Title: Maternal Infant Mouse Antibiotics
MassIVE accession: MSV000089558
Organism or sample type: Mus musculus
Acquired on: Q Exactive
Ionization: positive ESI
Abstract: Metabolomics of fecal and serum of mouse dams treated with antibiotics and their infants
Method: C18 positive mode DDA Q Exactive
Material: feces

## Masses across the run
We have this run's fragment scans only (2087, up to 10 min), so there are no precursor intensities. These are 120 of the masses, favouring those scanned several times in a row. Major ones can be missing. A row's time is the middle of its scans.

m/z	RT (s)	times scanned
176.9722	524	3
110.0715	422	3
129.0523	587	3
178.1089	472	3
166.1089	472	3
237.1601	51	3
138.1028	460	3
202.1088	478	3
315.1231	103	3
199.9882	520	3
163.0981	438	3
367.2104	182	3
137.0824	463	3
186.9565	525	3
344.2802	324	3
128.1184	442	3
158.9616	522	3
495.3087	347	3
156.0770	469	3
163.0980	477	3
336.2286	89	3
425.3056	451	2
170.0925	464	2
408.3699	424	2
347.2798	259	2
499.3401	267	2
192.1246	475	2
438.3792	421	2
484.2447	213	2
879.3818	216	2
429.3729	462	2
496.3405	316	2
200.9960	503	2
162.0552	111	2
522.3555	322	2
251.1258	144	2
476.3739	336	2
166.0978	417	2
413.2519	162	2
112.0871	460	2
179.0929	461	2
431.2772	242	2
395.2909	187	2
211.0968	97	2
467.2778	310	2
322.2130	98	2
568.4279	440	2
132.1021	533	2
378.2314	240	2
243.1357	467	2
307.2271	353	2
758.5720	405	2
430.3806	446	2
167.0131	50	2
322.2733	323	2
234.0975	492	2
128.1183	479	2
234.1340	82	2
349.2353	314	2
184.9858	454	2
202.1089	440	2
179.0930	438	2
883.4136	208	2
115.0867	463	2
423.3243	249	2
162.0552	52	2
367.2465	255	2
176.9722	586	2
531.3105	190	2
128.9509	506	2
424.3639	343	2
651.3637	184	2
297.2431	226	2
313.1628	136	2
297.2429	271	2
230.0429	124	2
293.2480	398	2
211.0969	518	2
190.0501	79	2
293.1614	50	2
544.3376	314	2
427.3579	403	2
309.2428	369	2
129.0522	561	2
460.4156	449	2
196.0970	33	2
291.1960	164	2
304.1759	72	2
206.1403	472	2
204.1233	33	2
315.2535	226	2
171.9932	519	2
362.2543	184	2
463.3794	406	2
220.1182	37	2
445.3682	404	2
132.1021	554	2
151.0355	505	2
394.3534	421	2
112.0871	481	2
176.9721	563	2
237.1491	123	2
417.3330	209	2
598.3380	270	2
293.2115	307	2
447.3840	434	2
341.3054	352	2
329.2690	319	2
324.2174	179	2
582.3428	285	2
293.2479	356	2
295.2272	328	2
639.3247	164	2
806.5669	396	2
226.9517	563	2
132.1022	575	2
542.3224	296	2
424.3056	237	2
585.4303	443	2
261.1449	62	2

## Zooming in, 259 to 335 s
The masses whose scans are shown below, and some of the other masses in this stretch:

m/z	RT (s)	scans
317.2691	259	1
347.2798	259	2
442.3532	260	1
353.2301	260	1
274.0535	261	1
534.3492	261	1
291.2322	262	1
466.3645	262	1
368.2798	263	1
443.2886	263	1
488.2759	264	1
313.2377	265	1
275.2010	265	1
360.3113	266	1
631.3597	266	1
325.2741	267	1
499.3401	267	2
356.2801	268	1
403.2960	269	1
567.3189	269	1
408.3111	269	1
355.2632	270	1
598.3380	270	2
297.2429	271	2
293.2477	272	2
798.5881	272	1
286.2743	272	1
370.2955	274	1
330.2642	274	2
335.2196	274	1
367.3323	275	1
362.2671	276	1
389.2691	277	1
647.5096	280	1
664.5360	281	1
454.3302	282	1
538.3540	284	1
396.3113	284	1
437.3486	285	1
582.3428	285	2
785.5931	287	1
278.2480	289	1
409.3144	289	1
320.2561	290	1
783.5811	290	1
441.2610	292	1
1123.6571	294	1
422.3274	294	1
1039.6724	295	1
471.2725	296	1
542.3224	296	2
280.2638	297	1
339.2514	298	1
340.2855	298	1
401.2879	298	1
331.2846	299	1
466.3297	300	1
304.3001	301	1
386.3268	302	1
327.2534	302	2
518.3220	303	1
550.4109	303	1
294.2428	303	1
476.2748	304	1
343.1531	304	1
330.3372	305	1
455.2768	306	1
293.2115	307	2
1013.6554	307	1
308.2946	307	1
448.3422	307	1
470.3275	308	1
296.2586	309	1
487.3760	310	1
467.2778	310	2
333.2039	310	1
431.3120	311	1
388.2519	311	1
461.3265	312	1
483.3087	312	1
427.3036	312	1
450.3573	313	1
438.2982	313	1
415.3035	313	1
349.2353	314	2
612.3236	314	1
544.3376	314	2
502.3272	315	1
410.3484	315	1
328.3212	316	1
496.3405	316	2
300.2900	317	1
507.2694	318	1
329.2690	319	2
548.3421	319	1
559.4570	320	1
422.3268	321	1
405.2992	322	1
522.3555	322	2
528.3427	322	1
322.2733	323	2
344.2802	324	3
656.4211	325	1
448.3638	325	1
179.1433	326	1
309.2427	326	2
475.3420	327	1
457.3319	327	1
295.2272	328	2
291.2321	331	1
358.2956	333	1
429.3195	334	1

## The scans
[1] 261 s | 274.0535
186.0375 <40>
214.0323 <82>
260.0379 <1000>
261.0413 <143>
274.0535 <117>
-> C14H12NO3S+; most likely C14H11NO3S as [M+H]+. No structure assigned. Class: Azoles.
Fragment ions: 274.0535: C14H12NO3S+ (precursor) | 260.0379: C13H10NO3S+ loss of CH2 | 214.0323: C12H8NOS+ loss of C2H4O2

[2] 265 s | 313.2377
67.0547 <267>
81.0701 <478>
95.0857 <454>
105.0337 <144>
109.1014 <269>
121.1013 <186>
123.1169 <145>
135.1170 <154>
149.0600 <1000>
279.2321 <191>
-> Level 3: related to FA 18:1;O2, with -H2 (-2.0157 Da). 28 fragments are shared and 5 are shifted. Ion C18H33O4+, neutral C18H32O4. Likely change: two fewer hydrogens (one more ring or double bond). Treat the relationship as a lead only.
Fragment ions: 149.0600: C9H9O2+ | 135.1170: C10H15+ | 123.1169: C9H15+ | 109.1014: C8H13+ | 105.0337: C7H5O+ | 95.0857: C7H11+ | 81.0701: C6H9+ | 67.0547: C5H7+

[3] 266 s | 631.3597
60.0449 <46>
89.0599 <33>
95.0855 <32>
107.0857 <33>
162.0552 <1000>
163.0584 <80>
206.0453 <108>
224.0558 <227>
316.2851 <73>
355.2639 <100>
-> C34H51N2O9+; most likely C34H47NO9 as [M+NH4]+. No structure assigned.
Fragment ions: 355.2639: C24H35O2+ | 316.2851: C18H38NO3+ | 224.0558: C10H10NO5+ | 206.0453: C10H8NO4+ | 162.0552: C9H8NO2+ | 60.0449: C2H6NO+

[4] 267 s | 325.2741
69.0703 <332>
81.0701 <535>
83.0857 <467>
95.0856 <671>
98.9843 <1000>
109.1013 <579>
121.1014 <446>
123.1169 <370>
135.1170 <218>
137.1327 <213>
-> The ion is C20H37O3+.
Fragment ions: 137.1327: C10H17+ | 135.1170: C10H15+ | 123.1169: C9H15+ | 109.1013: C8H13+ | 95.0856: C7H11+ | 83.0857: C6H11+ | 81.0701: C6H9+ | 69.0703: C5H9+

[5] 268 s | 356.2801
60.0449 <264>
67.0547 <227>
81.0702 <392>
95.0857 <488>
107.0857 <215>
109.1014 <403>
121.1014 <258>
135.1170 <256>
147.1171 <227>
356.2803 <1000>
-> C20H38NO4+; most likely C20H37NO4 as [M+H]+. No structure assigned.
Fragment ions: 356.2803: C20H38NO4+ (precursor) | 147.1171: C11H15+ | 135.1170: C10H15+ | 109.1014: C8H13+ | 107.0857: C8H11+ | 95.0857: C7H11+ | 81.0702: C6H9+ | 67.0547: C5H7+ | 60.0449: C2H6NO+

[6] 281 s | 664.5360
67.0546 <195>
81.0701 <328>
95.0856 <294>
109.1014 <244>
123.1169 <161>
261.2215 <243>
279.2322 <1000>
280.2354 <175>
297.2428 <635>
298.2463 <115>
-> C36H74NO9+; most likely C36H70O9 as [M+NH4]+. No structure assigned.
Fragment ions: 297.2428: C18H33O3+ | 279.2322: C18H31O2+ | 261.2215: C18H29O+ | 123.1169: C9H15+ | 109.1014: C8H13+ | 95.0856: C7H11+ | 81.0701: C6H9+ | 67.0546: C5H7+

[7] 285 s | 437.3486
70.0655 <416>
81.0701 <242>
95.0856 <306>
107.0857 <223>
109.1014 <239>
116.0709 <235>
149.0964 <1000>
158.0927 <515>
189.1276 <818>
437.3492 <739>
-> Level 3: C24H44N4O3 | [M+H]+ | FA 18:2 amide of arginine or isomer.
Fragment ions: 437.3492: C24H45N4O3+ (precursor) | 189.1276: C13H17O+ | 158.0927: C6H12N3O2+ | 149.0964: C10H13O+ | 116.0709: C5H10NO2+ | 109.1014: C8H13+ | 107.0857: C8H11+ | 95.0856: C7H11+ | 81.0701: C6H9+ | 70.0655: C4H8N+

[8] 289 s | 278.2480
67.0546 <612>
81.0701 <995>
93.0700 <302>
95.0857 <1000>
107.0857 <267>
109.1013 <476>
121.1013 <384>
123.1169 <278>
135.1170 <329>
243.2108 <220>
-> The ion is C18H32NO+.
Fragment ions: 243.2108: C18H27+ loss of H2O + NH3 | 135.1170: C10H15+ | 123.1169: C9H15+ | 109.1013: C8H13+ | 107.0857: C8H11+ | 95.0857: C7H11+ | 93.0700: C7H9+ | 81.0701: C6H9+ | 67.0546: C5H7+

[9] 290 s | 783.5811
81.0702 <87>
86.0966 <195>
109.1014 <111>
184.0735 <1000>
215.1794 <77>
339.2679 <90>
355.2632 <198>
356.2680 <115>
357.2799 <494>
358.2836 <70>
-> By mass alone: 109.1014 C8H13+, 86.0966 C5H12N+, 81.0702 C6H9+. Formula: undetermined. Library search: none.

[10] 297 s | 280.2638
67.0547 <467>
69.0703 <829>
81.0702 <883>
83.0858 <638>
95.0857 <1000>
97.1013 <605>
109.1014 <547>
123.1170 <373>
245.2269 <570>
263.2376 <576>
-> The ion is C18H34NO+.
Fragment ions: 263.2376: C18H31O+ loss of NH3 | 245.2269: C18H29+ loss of H2O + NH3 | 123.1170: C9H15+ | 109.1014: C8H13+ | 97.1013: C7H13+ | 95.0857: C7H11+ | 83.0858: C6H11+ | 81.0702: C6H9+ | 69.0703: C5H9+ | 67.0547: C5H7+

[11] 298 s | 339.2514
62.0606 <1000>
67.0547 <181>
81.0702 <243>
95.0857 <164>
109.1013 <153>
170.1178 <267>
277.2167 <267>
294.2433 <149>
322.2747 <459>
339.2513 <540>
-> The ion is C18H36NaO4+.

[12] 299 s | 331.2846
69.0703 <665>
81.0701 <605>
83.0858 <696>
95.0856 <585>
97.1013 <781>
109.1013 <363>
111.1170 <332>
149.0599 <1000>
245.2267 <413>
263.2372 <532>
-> Level 3: related to the [M+H]+ ion of Methyl 12-hydroxyoctadecanoate, CCCCCCC(O)CCCCCCCCCCC(=O)OC, with +O (+15.9949 Da). (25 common, 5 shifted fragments) So [M+H]+ of C19H38O4. The scaffold is a hypothesis.
Fragment ions: 263.2372: C18H31O+ | 111.1170: C8H15+ | 109.1013: C8H13+ | 97.1013: C7H13+ | 95.0856: C7H11+ | 83.0858: C6H11+ | 81.0701: C6H9+ | 69.0703: C5H9+

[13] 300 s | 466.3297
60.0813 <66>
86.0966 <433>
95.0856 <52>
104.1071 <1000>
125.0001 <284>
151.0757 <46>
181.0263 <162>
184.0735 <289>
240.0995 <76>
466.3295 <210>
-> Lipid LPC O-15:1 (C23H48NO6P, [M+H]+); chains and positions are not fixed.
Fragment ions: 466.3295: C23H49NO6P+ (precursor) | 240.0995: C8H19NO5P+ | 184.0735: C5H15NO4P+ | 181.0263: C5H10O5P+ | 151.0757: C9H11O2+ | 125.0001: C2H6O4P+ | 104.1071: C5H14NO+ | 95.0856: C7H11+ | 86.0966: C5H12N+ | 60.0813: C3H10N+

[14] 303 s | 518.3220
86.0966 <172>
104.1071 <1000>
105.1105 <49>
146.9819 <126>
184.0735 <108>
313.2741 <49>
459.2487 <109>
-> LPC 16:0, C24H50NO7P, [M+Na]+ (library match).
Fragment ions: 459.2487: C21H41NaO7P+ loss of C3H9N | 313.2741: C19H37O3+ | 146.9819: C2H5NaO4P+ | 104.1071: C5H14NO+ | 86.0966: C5H12N+

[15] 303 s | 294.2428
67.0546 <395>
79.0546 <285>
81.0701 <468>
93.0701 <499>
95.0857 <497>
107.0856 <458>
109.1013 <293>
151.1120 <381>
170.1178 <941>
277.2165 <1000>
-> The ion is C18H32NO2+.
Fragment ions: 277.2165: C18H29O2+ loss of NH3 | 170.1178: C9H16NO2+ | 151.1120: C10H15O+ | 109.1013: C8H13+ | 107.0856: C8H11+ | 95.0857: C7H11+ | 93.0701: C7H9+ | 81.0701: C6H9+ | 79.0546: C6H7+ | 67.0546: C5H7+

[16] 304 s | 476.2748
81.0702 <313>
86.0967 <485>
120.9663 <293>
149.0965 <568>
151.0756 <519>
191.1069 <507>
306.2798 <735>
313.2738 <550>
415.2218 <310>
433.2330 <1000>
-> Probably LPE 16:0, C21H44NO7P, as [M+Na]+.
Fragment ions: 433.2330: C19H39NaO7P+ loss of C2H5N | 415.2218: C19H37NaO6P+ loss of C2H7NO | 313.2738: C19H37O3+ | 306.2798: C20H36NO+ | 191.1069: C12H15O2+ | 151.0756: C9H11O2+ | 149.0965: C10H13O+ | 86.0967: C5H12N+ | 81.0702: C6H9+

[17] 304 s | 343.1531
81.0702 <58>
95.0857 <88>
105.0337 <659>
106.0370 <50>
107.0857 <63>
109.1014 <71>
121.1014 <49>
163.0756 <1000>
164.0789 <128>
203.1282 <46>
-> [M+H]+ of C20H22O5; best candidate, uncertain: Di(propylene glycol) dibenzoate, CC(COCC(C)OC(=O)c1ccccc1)OC(=O)c1ccccc1. Class: Benzene and substituted derivatives.
Fragment ions: 163.0756: C10H11O2+ | 109.1014: C8H13+ | 107.0857: C8H11+ | 105.0337: C7H5O+ | 95.0857: C7H11+ | 81.0702: C6H9+
Chance of each structure for C20H22O5 [M+H]+: Di(propylene glycol) dibenzoate, CC(COCC(C)OC(=O)c1ccccc1)OC(=O)c1ccccc1, p=57% | 2-(2-benzoyloxypropoxy)propyl benzoate, CC(COC(=O)c1ccccc1)OCC(C)OC(=O)c1ccccc1, p=11% | 3-(3-benzoyloxypropoxy)propyl benzoate, O=C(OCCCOCCCOC(=O)c1ccccc1)c1ccccc1, p=10% | 2-(1-benzoyloxypropan-2-yloxy)propyl benzoate, CC(COC(=O)c1ccccc1)OC(C)COC(=O)c1ccccc1, p=9% | other, p=13%

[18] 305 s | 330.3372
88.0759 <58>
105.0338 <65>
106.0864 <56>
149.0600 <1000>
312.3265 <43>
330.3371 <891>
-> C20H44NO2+; most likely C20H40O2 as [M+NH4]+. No structure assigned.

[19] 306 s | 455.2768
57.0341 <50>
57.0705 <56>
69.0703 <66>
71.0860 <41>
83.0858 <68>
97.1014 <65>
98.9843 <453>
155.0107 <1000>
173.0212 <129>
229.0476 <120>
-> A weak lead: LPG O-15:1, C21H43O8P, [M+H]+.
Fragment ions: 229.0476: C6H14O7P+ | 173.0212: C3H10O6P+ | 155.0107: C3H8O5P+ | 98.9843: H4O4P+ | 97.1014: C7H13+ | 83.0858: C6H11+ | 71.0860: C5H11+ | 69.0703: C5H9+ | 57.0705: C4H9+ | 57.0341: C3H5O+

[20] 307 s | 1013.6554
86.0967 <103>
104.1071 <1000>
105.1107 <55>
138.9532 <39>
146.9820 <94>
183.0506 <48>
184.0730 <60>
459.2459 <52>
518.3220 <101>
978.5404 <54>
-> Elutes with scan 14, and the two masses fit one molecule, C24H50NO7P, as [M+Na]+ there and [2M+Na]+ here. That would make the ion C48H100N2NaO14P2+.
Fragment ions: 518.3220: C24H50NNaO7P+ | 183.0506: C5H11O7+ | 146.9820: C2H5NaO4P+ | 104.1071: C5H14NO+ | 86.0967: C5H12N+

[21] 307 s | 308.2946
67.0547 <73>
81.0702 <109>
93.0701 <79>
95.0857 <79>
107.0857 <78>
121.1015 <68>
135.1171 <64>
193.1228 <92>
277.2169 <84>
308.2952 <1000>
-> A weak lead: FA 20:2 amide, C20H37NO, [M+H]+. This scan alone may not settle the call.
Fragment ions: 308.2952: C20H38NO+ (precursor) | 135.1171: C10H15+ | 107.0857: C8H11+ | 95.0857: C7H11+ | 93.0701: C7H9+ | 81.0702: C6H9+ | 67.0547: C5H7+

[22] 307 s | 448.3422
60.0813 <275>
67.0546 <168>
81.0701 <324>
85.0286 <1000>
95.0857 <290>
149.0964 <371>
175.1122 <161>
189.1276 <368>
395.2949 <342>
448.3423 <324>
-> The ion is C27H46NO4+. Class: Fatty Acyls.
Fragment ions: 448.3423: C27H46NO4+ (precursor) | 395.2949: C27H39O2+ loss of 2 H2O + NH3 | 189.1276: C13H17O+ | 175.1122: C12H15O+ | 149.0964: C10H13O+ | 95.0857: C7H11+ | 85.0286: C4H5O2+ | 81.0701: C6H9+ | 67.0546: C5H7+ | 60.0813: C3H10N+

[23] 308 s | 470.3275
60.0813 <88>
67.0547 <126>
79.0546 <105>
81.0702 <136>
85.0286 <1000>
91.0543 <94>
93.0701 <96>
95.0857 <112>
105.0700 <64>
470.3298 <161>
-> The ion is C29H44NO4+. Class: Fatty Acyls.
Fragment ions: 470.3298: C29H44NO4+ (precursor) | 105.0700: C8H9+ | 95.0857: C7H11+ | 93.0701: C7H9+ | 91.0543: C7H7+ | 85.0286: C4H5O2+ | 81.0702: C6H9+ | 79.0546: C6H7+ | 67.0547: C5H7+ | 60.0813: C3H10N+

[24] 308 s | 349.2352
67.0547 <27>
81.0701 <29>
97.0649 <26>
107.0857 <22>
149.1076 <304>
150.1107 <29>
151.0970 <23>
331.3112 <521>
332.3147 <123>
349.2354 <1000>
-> Ion formula probably C19H34NaO4+. This scan alone may not settle the call.

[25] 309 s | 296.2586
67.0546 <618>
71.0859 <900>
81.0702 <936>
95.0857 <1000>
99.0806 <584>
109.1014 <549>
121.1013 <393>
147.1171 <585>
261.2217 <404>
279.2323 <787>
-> The ion is C18H34NO2+.
Fragment ions: 279.2323: C18H31O2+ loss of NH3 | 261.2217: C18H29O+ loss of H2O + NH3 | 147.1171: C11H15+ | 109.1014: C8H13+ | 99.0806: C6H11O+ | 95.0857: C7H11+ | 81.0702: C6H9+ | 71.0859: C5H11+ | 67.0546: C5H7+

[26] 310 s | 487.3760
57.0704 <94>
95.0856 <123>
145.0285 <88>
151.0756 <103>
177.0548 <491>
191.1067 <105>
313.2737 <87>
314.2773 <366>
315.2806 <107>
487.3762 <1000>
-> By mass alone: 151.0756 C9H11O2+, 95.0856 C7H11+, 57.0704 C4H9+. Formula: undetermined. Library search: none.

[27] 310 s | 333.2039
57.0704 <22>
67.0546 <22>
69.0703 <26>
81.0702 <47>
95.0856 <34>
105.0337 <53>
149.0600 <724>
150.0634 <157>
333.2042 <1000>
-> Ion formula probably C18H30NaO4+. The call may need more than this one scan.
Fragment ions: 333.2042: C18H30NaO4+ (precursor) | 149.0600: C9H9O2+ | 105.0337: C7H5O+ | 95.0856: C7H11+ | 81.0702: C6H9+

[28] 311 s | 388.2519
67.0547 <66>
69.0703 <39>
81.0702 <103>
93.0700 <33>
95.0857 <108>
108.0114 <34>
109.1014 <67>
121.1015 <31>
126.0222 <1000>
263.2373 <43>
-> Probably FA 18:2 amide of taurine, C20H37NO4S, as [M+H]+.
Fragment ions: 263.2373: C18H31O+ | 126.0222: C2H8NO3S+ | 109.1014: C8H13+ | 95.0857: C7H11+ | 81.0702: C6H9+ | 67.0547: C5H7+

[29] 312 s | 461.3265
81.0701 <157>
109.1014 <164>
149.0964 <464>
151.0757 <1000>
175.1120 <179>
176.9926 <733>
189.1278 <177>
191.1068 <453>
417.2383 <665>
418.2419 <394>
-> C28H45O5+; most likely C28H44O5 as [M+H]+. No structure assigned. Class: Prenol lipids.
Fragment ions: 191.1068: C12H15O2+ | 189.1278: C13H17O+ | 175.1120: C12H15O+ | 151.0757: C9H11O2+ | 149.0964: C10H13O+ | 109.1014: C8H13+ | 81.0701: C6H9+

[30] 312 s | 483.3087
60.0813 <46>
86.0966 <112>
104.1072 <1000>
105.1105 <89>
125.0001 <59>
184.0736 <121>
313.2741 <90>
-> Appears at about the same time as scan 29, and together they fit one molecule, C28H44O5, as [M+H]+ there and [M+Na]+ here. From this scan alone: By mass alone: 104.1072 C5H14NO+, 86.0966 C5H12N+. Possible markers: 104.1072 (choline). Formula: undetermined. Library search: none.

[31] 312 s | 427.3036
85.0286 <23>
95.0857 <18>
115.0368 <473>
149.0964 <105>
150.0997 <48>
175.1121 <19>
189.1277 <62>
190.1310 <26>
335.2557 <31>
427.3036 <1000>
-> Ion formula probably C22H44NaO6+.
Fragment ions: 427.3036: C22H44NaO6+ (precursor) | 335.2557: C19H36NaO3+ loss of C3H8O3 | 189.1277: C13H17O+ | 175.1121: C12H15O+ | 149.0964: C10H13O+ | 115.0368: C3H8NaO3+ | 85.0286: C4H5O2+

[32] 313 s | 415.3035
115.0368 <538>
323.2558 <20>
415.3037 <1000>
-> C21H44NaO6+; most likely C21H44O6 as [M+Na]+. No structure assigned. This scan alone may not settle the call.
Fragment ions: 415.3037: C21H44NaO6+ (precursor) | 115.0368: C3H8NaO3+

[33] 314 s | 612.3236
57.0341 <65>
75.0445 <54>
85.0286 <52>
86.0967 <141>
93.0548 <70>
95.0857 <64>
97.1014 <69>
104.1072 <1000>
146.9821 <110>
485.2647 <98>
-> By mass alone: 104.1072 C5H14NO+, 97.1014 C7H13+, 95.0857 C7H11+, 93.0548 C3H9O3+, 86.0967 C5H12N+, 85.0286 C4H5O2+, 75.0445 C3H7O2+, 57.0341 C3H5O+. Possible markers: 104.1072 (choline). Formula: undetermined. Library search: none.

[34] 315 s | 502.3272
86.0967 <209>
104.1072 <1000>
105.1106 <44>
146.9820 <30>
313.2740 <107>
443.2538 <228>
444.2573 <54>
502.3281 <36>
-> C24H50NNaO6P+; most likely C24H50NO6P as [M+Na]+. No structure assigned. Class: Glycerophospholipids.
Fragment ions: 502.3281: C24H50NNaO6P+ (precursor) | 443.2538: C21H41NaO6P+ loss of C3H9N | 313.2740: C19H37O3+ | 104.1072: C5H14NO+ | 86.0967: C5H12N+

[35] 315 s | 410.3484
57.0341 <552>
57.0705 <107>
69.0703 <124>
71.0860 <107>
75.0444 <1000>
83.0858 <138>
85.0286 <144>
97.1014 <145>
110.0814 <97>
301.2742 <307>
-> Appears at about the same time as scan 32, and together they fit one molecule, C21H44O6, as [M+Na]+ there and [M+NH4]+ here. [M+NH4]+ of C21H44O6; a weak lead is 3-[2-[2-(2-dodecoxyethoxy)ethoxy]ethoxy]propane-1,2-diol, CCCCCCCCCCCCOCCOCCOCCOCC(O)CO or something close to it.
Fragment ions: 301.2742: C18H37O3+ | 97.1014: C7H13+ | 85.0286: C4H5O2+ | 83.0858: C6H11+ | 75.0444: C3H7O2+ | 71.0860: C5H11+ | 69.0703: C5H9+ | 57.0705: C4H9+ | 57.0341: C3H5O+

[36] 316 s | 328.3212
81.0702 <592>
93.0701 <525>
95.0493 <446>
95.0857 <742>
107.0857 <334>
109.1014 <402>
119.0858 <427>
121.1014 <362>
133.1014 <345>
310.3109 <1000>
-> Ion formula probably C20H42NO2+.
Fragment ions: 310.3109: C20H40NO+ loss of H2O | 133.1014: C10H13+ | 119.0858: C9H11+ | 109.1014: C8H13+ | 107.0857: C8H11+ | 95.0857: C7H11+ | 95.0493: C6H7O+ | 93.0701: C7H9+ | 81.0702: C6H9+

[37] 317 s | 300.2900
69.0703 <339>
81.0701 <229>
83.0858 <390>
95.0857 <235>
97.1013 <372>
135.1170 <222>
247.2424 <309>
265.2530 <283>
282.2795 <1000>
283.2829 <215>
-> The ion is C18H38NO2+.
Fragment ions: 282.2795: C18H36NO+ loss of H2O | 265.2530: C18H33O+ loss of H2O + NH3 | 247.2424: C18H31+ loss of 2 H2O + NH3 | 135.1170: C10H15+ | 97.1013: C7H13+ | 95.0857: C7H11+ | 83.0858: C6H11+ | 81.0701: C6H9+ | 69.0703: C5H9+

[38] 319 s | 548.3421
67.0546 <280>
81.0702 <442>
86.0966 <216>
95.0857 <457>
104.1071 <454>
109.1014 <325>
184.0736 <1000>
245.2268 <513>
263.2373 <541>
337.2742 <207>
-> By mass alone: 109.1014 C8H13+, 104.1071 C5H14NO+, 95.0857 C7H11+, 86.0966 C5H12N+, 81.0702 C6H9+, 67.0546 C5H7+. Possible markers: 104.1071 (choline). Formula: undetermined. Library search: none.

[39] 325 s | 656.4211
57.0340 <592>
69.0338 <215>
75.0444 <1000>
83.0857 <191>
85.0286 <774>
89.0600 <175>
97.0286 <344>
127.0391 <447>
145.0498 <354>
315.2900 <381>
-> C31H62NO13+; most likely C31H58O13 as [M+NH4]+. No structure assigned.
Fragment ions: 315.2900: C19H39O3+ | 145.0498: C6H9O4+ | 127.0391: C6H7O3+ | 97.0286: C5H5O2+ | 89.0600: C4H9O2+ | 85.0286: C4H5O2+ | 83.0857: C6H11+ | 75.0444: C3H7O2+ | 69.0338: C4H5O+ | 57.0340: C3H5O+

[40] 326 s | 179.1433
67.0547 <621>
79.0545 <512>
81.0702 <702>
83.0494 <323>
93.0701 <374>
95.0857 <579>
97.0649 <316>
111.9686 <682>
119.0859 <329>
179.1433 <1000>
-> The ion is C12H19O+.
Fragment ions: 179.1433: C12H19O+ (precursor) | 119.0859: C9H11+ loss of C3H8O | 97.0649: C6H9O+ loss of C6H10 | 95.0857: C7H11+ loss of C5H8O | 93.0701: C7H9+ loss of C5H10O | 83.0494: C5H7O+ loss of C7H12 | 81.0702: C6H9+ loss of C6H10O | 79.0545: C6H7+ | 67.0547: C5H7+

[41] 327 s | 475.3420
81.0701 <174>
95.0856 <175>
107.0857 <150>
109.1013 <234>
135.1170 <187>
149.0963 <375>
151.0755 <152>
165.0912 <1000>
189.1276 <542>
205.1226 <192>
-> Ion formula probably C29H47O5+.
Fragment ions: 205.1226: C13H17O2+ | 189.1276: C13H17O+ | 165.0912: C10H13O2+ | 151.0755: C9H11O2+ | 149.0963: C10H13O+ | 135.1170: C10H15+ | 109.1013: C8H13+ | 107.0857: C8H11+ | 95.0856: C7H11+ | 81.0701: C6H9+

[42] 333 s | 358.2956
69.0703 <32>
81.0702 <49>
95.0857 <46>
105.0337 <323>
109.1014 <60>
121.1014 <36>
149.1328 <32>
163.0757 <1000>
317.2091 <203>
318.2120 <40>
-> The ion is C20H40NO4+. This ion alone may not settle the call.
Fragment ions: 163.0757: C10H11O2+ | 109.1014: C8H13+ | 105.0337: C7H5O+ | 95.0857: C7H11+ | 81.0702: C6H9+

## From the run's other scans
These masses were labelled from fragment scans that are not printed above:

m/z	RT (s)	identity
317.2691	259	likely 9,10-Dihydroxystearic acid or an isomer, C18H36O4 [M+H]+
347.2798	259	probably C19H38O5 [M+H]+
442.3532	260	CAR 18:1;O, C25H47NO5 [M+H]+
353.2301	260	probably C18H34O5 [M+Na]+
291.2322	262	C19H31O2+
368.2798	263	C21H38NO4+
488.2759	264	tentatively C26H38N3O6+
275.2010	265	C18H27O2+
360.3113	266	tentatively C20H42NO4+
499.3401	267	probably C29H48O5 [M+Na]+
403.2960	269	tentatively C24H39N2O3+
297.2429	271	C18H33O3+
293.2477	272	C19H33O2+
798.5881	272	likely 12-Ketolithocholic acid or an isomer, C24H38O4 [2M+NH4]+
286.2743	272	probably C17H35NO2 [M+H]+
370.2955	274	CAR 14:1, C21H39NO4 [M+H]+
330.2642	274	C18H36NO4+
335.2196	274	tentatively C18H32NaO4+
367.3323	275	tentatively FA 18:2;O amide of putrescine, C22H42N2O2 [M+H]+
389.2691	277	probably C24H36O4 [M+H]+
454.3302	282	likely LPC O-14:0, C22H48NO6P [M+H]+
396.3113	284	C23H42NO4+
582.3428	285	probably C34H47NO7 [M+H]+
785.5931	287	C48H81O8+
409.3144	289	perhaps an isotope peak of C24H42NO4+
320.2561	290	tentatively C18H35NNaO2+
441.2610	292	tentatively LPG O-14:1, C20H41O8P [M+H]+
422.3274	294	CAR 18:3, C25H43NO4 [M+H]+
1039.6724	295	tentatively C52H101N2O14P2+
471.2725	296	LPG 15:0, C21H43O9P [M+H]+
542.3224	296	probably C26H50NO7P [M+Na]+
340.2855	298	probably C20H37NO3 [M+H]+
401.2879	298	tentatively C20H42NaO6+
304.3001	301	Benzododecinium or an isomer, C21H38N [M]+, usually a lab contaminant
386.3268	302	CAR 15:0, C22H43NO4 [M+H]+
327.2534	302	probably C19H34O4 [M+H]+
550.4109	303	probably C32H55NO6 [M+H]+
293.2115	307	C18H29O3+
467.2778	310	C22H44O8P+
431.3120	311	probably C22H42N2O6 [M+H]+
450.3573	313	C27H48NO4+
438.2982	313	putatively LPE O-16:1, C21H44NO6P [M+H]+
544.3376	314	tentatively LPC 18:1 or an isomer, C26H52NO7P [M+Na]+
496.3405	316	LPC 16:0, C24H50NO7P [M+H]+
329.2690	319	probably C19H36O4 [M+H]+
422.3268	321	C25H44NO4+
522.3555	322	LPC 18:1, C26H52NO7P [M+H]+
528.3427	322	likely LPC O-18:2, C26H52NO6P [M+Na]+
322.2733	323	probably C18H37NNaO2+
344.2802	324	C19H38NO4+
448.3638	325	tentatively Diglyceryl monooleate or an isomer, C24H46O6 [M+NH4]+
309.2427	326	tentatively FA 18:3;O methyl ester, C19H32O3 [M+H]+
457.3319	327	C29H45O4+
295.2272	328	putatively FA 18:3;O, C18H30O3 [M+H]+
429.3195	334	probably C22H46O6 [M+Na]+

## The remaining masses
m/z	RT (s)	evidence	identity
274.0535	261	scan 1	probably C14H11NO3S [M+H]+
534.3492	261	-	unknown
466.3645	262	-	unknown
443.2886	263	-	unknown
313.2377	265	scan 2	C18H33O4+
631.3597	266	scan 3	probably C34H47NO9 [M+NH4]+
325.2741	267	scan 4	C20H37O3+
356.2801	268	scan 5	probably C20H37NO4 [M+H]+
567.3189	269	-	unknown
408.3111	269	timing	probably [M+NH4]+ of the molecule that gives 798.5881 (likely 12-Ketolithocholic acid or an isomer)
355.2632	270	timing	probably [M+H-2H2O]+ of the molecule that gives 798.5881 (likely 12-Ketolithocholic acid or an isomer)
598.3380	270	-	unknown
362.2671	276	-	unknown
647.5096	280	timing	probably [M+H]+ of the molecule that gives 664.5360 (C36H70O9)
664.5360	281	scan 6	probably C36H70O9 [M+NH4]+
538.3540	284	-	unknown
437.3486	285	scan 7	tentatively FA 18:2 amide of arginine or an isomer, C24H44N4O3 [M+H]+
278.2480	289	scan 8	C18H32NO+
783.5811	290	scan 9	unknown
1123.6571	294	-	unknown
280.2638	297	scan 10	C18H34NO+
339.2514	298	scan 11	probably C18H36NaO4+
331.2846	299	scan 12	probably C19H38O4 [M+H]+
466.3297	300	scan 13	LPC O-15:1, C23H48NO6P [M+H]+
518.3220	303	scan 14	putatively LPC 16:0, C24H50NO7P [M+Na]+
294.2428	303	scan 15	C18H32NO2+
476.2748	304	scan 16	likely LPE 16:0, C21H44NO7P [M+Na]+
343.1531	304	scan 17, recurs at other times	tentatively Di(propylene glycol) dibenzoate, C20H22O5 [M+H]+, usually a lab contaminant (perhaps background, or a peak's tail)
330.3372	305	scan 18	probably C20H40O2 [M+NH4]+
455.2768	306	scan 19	tentatively LPG O-15:1, C21H43O8P [M+H]+
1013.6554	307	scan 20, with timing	probably [2M+Na]+ of the molecule that gives 518.3220 (putatively LPC 16:0)
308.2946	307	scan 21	tentatively FA 20:2 amide, C20H37NO [M+H]+
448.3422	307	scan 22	C27H46NO4+
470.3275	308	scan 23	C29H44NO4+
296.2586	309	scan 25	C18H34NO2+
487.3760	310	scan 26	unknown
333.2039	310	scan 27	tentatively C18H30NaO4+
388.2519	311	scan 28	likely FA 18:2 amide of taurine, C20H37NO4S [M+H]+
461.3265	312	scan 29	probably C28H44O5 [M+H]+
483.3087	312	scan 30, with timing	probably [M+Na]+ of the molecule that gives 461.3265 (C28H44O5)
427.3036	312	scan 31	tentatively C22H44NaO6+
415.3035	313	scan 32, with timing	probably [M+Na]+ of the molecule that gives 410.3484 (C21H44O6), usually a lab contaminant
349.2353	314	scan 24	tentatively C19H34NaO4+
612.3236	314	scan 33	unknown
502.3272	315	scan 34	probably C24H50NO6P [M+Na]+
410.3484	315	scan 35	tentatively 3-[2-[2-(2-dodecoxyethoxy)ethoxy]ethoxy]propane-1,2-diol or an isomer, C21H44O6 [M+NH4]+, usually a lab contaminant
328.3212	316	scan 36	tentatively C20H42NO2+
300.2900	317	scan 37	C18H38NO2+
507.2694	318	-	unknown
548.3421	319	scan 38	unknown
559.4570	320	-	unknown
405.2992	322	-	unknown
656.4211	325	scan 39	probably C31H58O13 [M+NH4]+
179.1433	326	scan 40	C12H19O+
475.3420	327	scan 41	tentatively C29H47O5+
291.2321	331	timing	probably [M+H-H2O]+ of the molecule that gives 309.2427 (tentatively FA 18:3;O methyl ester)
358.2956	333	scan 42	probably C20H40NO4+

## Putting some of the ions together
- At 272 s, 3 masses probably come from one molecule, likely 12-Ketolithocholic acid or an isomer (C24H38O4): 798.5881 [2M+NH4]+, 408.3111 [M+NH4]+ and 355.2632 [M+H-2H2O]+.
- At 281 s, 2 masses probably come from one molecule, C36H70O9: 664.5360 [M+NH4]+ and 647.5096 [M+H]+.
- At 303 s, 2 masses probably come from one molecule, putatively LPC 16:0 (C24H50NO7P): 518.3220 [M+Na]+ and 1013.6554 [2M+Na]+.
- At 312 s, 2 masses probably come from one molecule, C28H44O5: 461.3265 [M+H]+ and 483.3087 [M+Na]+.
- At 315 s, 2 masses probably come from one molecule, tentatively 3-[2-[2-(2-dodecoxyethoxy)ethoxy]ethoxy]propane-1,2-diol or an isomer (C21H44O6), usually a lab contaminant: 410.3484 [M+NH4]+ and 415.3035 [M+Na]+.
- At 326 s, 2 masses probably come from one molecule, tentatively FA 18:3;O methyl ester (C19H32O3): 309.2427 [M+H]+ and 291.2321 [M+H-H2O]+.